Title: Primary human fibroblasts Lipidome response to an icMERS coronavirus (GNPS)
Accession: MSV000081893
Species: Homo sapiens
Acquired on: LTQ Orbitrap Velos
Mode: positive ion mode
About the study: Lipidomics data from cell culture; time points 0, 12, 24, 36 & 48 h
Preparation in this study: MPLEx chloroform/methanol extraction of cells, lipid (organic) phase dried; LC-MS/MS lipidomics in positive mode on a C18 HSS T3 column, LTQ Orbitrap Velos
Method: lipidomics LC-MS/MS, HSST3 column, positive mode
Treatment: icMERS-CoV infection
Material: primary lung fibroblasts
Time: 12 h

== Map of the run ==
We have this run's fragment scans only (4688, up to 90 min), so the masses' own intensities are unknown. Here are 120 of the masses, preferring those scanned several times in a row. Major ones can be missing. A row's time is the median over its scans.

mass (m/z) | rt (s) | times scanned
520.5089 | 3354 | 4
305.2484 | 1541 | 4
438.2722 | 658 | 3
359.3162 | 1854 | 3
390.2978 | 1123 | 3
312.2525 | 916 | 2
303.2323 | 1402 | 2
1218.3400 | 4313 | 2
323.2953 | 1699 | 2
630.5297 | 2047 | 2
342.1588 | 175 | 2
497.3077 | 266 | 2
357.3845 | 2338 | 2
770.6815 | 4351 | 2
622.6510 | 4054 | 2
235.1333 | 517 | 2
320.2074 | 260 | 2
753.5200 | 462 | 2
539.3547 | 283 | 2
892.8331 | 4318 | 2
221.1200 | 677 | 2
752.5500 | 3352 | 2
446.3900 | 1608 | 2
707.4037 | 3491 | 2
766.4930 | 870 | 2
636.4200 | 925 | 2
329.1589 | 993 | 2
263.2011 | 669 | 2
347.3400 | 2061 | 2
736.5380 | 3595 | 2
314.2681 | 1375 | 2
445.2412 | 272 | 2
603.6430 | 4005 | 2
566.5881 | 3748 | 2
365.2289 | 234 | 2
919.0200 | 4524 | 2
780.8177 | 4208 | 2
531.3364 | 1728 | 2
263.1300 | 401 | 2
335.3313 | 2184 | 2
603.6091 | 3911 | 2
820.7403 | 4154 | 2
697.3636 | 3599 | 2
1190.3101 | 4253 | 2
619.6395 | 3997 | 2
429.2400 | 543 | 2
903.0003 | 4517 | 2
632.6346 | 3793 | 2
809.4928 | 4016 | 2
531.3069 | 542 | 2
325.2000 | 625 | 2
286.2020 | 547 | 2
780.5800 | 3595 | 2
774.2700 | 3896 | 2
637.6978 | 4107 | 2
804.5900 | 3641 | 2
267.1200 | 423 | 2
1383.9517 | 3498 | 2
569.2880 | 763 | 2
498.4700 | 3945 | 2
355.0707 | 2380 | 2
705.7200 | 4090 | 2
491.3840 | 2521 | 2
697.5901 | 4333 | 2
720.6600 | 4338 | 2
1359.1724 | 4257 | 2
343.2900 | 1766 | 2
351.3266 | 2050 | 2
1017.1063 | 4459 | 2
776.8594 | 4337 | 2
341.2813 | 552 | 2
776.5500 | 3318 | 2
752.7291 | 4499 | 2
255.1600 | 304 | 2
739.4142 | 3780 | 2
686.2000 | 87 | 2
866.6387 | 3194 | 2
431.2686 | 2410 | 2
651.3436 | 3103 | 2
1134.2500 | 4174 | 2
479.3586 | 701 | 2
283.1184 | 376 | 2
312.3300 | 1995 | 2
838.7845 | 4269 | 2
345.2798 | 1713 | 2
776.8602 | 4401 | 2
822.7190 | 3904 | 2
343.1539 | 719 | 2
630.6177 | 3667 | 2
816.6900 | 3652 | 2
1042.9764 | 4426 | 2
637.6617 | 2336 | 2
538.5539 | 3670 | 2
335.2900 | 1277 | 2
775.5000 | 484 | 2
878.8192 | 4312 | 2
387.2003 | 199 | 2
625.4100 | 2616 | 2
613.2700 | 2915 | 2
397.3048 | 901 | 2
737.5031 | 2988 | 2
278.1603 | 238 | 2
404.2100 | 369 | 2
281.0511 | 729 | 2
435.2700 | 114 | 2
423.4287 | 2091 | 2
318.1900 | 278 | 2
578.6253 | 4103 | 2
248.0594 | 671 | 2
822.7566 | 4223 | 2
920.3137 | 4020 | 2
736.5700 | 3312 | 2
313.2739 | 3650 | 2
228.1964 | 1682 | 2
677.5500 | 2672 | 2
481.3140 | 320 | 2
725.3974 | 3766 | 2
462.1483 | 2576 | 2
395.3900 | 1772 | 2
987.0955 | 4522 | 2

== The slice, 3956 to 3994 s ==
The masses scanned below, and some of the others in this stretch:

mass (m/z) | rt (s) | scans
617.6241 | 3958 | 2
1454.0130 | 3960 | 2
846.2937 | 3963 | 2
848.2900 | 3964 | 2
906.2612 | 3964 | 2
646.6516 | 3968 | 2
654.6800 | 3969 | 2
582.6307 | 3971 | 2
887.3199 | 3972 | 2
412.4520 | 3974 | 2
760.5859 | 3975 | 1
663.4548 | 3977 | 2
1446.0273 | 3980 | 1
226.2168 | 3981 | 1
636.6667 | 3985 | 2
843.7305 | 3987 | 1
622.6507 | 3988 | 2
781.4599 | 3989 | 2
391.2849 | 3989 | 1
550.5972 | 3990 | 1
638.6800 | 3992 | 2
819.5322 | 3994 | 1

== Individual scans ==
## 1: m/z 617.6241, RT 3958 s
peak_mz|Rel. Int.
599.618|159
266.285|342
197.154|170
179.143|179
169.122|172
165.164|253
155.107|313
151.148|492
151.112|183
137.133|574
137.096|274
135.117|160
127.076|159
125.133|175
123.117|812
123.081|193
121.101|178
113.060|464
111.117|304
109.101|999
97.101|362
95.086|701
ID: Neutral losses: H2O to 599.618. Ranked ion formulas (unconfirmed): C42H81O2+, score 0.63. If C42H81O2+: fragments: 599.618 C42H79O+, 197.154 C12H21O2+, 179.143 C12H19O+, 169.122 C10H17O2+, 165.164 C12H21+, 155.107 C9H15O2+, 151.148 C11H19+, 151.112 C10H15O+, 137.133 C10H17+, 137.096 C9H13O+, 135.117 C10H15+, 127.076 C7H11O2+, 125.133 C9H17+, 123.117 C9H15+, 123.081 C8H11O+, 121.101 C9H13+, 113.060 C6H9O2+, 111.117 C8H15+, 109.101 C8H13+, 97.101 C7H13+, 95.086 C7H11+. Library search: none.

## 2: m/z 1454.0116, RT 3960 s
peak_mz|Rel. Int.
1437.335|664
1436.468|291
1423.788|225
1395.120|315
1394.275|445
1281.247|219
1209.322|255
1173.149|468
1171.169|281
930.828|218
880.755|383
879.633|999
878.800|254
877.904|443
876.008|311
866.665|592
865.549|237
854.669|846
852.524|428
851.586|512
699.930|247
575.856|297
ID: Best ion formula, uncertain: C81H147O17P2+. Another ion of the same compound would help confirm this. Much of the strong signal is not assigned to this ion.

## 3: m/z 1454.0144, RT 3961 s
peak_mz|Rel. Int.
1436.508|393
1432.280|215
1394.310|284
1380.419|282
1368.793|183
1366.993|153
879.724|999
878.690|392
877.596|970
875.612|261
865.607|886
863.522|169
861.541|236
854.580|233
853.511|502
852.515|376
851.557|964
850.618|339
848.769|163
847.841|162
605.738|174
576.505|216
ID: Best ion formula, uncertain: C81H147O17P2+. Another ion of the same compound would help confirm this. Much of the strong signal is not assigned to this ion.

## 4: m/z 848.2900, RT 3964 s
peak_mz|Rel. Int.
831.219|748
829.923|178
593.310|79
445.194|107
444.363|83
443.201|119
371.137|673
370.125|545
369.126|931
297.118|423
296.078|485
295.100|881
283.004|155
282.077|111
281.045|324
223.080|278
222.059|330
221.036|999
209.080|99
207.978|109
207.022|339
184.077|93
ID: Reads as siloxane background ion. This scan alone may not settle the call. Estimated probability 0.93.

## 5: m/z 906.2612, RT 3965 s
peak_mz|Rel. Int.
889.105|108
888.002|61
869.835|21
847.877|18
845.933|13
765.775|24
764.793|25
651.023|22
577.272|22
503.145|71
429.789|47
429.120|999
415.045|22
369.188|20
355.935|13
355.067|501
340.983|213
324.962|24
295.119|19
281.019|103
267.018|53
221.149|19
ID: Reads as siloxane background ion. This scan alone may not settle the call. Estimated probability 0.93.

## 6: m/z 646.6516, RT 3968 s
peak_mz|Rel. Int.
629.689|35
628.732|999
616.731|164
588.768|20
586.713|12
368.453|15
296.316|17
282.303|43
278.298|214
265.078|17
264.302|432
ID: Ion formula C43H84NO2+; adduct and structure open. This scan alone may not settle the call. Much of the strong signal is not assigned to this ion.

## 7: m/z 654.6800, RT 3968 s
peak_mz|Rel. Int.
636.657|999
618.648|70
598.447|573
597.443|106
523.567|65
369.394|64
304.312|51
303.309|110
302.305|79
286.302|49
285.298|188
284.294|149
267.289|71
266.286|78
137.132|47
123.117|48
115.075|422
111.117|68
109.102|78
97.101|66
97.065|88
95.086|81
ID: Best ion formula, uncertain: C42H88NO3+.

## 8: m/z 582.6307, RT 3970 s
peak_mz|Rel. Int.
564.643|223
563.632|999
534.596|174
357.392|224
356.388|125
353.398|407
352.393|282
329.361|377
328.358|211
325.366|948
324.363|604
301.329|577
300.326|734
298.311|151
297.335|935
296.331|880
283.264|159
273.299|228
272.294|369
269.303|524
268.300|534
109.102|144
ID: Low-mass fragments fit 109.102 C8H13+. No confident formula. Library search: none.

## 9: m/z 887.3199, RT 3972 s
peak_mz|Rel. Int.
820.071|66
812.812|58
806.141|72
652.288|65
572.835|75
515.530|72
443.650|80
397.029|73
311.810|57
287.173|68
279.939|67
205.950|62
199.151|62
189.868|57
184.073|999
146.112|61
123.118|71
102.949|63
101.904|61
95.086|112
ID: Low-mass fragments fit 123.118 C9H15+, 95.086 C7H11+. No confident formula. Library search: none.

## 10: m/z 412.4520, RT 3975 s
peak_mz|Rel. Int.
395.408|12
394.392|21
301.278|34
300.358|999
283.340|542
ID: Ion formula C27H58NO+; adduct and structure open. This scan alone may not settle the call. Much of the strong signal is not assigned to this ion.

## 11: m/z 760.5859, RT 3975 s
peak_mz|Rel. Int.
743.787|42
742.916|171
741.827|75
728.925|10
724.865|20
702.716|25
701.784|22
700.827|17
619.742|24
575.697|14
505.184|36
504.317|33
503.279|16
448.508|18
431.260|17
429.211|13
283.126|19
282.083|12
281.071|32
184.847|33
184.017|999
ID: Tentatively the lipid PC 34:1 (C42H82NO8P, [M+H]+). This scan alone may not settle the call. Estimated probability 0.60.
Peak formulas, by exact mass:
- 184.017: C7H7NO3P+

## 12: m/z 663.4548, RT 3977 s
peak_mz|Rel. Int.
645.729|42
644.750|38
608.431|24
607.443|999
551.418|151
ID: Ion formula C42H64O4P+; adduct and structure open. This scan alone may not settle the call. Much of the strong signal is not assigned to this ion.

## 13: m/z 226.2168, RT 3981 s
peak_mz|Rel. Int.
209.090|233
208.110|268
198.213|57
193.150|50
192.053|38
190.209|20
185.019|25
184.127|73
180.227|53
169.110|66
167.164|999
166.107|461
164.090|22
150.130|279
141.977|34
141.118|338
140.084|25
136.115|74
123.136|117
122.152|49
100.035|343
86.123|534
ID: Best ion formula, uncertain: C14H28NO+. This scan alone may not settle the call. Much of the strong signal is not assigned to this ion.

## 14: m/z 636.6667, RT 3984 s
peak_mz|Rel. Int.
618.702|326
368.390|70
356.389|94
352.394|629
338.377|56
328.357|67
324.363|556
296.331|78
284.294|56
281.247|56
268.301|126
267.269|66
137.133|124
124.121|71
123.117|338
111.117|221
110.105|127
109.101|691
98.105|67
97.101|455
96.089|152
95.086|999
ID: Likely formula C42H85NO2 ([M+H]+, ion C42H86NO2+). Estimated probability 0.85.
Peak formulas, by exact mass:
- 368.390: C24H50NO+
- 356.389: C23H50NO+
- 352.394: C24H50N+
- 338.377: C23H48N+
- 328.357: C21H46NO+
- 324.363: C22H46N+
- 296.331: C20H42N+
- 284.294: C18H38NO+
- 281.247: C18H33O2+
- 268.301: C18H38N+
- 267.269: C18H35O+
- 137.133: C10H17+
- 123.117: C9H15+
- 111.117: C8H15+
- 109.101: C8H13+
- 97.101: C7H13+
- 95.086: C7H11+

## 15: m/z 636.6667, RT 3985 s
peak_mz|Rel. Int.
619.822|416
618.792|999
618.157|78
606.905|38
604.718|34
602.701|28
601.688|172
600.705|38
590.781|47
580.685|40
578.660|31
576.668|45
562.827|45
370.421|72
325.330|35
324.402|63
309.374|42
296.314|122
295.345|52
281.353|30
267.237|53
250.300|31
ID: Ion formula C42H86NO2+; adduct and structure open. This scan alone may not settle the call.

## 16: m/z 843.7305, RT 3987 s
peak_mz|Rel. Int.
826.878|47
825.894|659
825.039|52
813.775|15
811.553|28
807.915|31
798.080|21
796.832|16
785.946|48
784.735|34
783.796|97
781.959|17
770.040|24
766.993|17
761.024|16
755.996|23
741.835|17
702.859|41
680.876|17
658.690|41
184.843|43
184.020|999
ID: Best ion formula, uncertain: C49H100N2O6P+. This scan alone may not settle the call.

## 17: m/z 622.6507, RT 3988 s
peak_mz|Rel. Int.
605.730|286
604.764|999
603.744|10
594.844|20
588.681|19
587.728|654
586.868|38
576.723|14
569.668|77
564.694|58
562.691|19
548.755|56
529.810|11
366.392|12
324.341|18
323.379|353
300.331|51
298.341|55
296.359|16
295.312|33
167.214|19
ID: Best ion formula, uncertain: C41H84NO2+. This scan alone may not settle the call.

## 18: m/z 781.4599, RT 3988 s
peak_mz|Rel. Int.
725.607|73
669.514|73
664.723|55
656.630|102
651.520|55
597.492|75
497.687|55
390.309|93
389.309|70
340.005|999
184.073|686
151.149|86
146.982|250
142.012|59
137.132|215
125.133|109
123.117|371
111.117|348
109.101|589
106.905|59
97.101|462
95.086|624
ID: Low-mass fragments fit 151.149 C11H19+, 125.133 C9H17+, 111.117 C8H15+, 109.101 C8H13+, 97.101 C7H13+, 95.086 C7H11+. No confident formula. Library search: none.

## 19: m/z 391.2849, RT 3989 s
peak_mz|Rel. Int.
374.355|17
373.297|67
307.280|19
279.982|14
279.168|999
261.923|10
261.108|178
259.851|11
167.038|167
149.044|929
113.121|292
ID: Reads as siloxane background ion. Estimated probability 0.95.

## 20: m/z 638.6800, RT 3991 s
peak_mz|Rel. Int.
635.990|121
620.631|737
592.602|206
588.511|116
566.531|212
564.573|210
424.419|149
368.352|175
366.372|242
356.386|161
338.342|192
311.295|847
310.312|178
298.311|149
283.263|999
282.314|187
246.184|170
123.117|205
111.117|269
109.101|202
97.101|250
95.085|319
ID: Best ion formula, uncertain: C42H88NO2+. This scan alone may not settle the call. Estimated probability 0.77.
Peak formulas, by exact mass:
- 356.386: C23H50NO+
- 338.342: C22H44NO+
- 311.295: C20H39O2+
- 310.312: C20H40NO+
- 298.311: C19H40NO+
- 283.263: C18H35O2+
- 282.314: C19H40N+
- 123.117: C9H15+
- 111.117: C8H15+
- 109.101: C8H13+
- 97.101: C7H13+
- 95.085: C7H11+

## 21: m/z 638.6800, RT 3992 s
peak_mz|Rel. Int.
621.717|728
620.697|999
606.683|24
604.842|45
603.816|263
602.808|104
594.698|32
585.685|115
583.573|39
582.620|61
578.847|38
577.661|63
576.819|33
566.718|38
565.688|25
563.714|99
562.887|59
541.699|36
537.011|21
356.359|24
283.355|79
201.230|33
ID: Best ion formula, uncertain: C42H88NO2+. This scan alone may not settle the call. Much of the strong signal is not assigned to this ion.

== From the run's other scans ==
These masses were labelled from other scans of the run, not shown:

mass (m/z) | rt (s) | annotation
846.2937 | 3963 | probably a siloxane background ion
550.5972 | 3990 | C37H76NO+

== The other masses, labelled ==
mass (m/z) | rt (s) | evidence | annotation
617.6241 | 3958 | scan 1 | unknown
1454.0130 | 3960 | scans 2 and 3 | tentatively C81H147O17P2+ (the spectrum may be mixed)
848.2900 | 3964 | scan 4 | probably a siloxane background ion
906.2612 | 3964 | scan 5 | probably a siloxane background ion
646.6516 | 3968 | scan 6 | probably C43H84NO2+ (the spectrum may be mixed)
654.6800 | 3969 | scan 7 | tentatively C42H88NO3+
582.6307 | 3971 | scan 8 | unknown
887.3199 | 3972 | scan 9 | unknown
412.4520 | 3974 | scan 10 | probably C27H58NO+ (the spectrum may be mixed)
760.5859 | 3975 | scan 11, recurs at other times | tentatively PC 34:1, C42H82NO8P [M+H]+ (perhaps background, or a peak's tail)
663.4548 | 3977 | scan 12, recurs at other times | probably C42H64O4P+ (the spectrum may be mixed) (perhaps background, or a peak's tail)
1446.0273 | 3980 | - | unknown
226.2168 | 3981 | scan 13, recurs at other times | tentatively C14H28NO+ (the spectrum may be mixed) (perhaps background, or a peak's tail)
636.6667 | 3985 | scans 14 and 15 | probably C42H85NO2 [M+H]+
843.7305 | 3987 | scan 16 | tentatively C49H100N2O6P+
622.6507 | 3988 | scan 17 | tentatively C41H84NO2+
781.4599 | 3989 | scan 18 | unknown
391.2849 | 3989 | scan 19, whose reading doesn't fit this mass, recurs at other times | unknown (perhaps background, or a peak's tail)
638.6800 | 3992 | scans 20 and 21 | tentatively C42H88NO2+
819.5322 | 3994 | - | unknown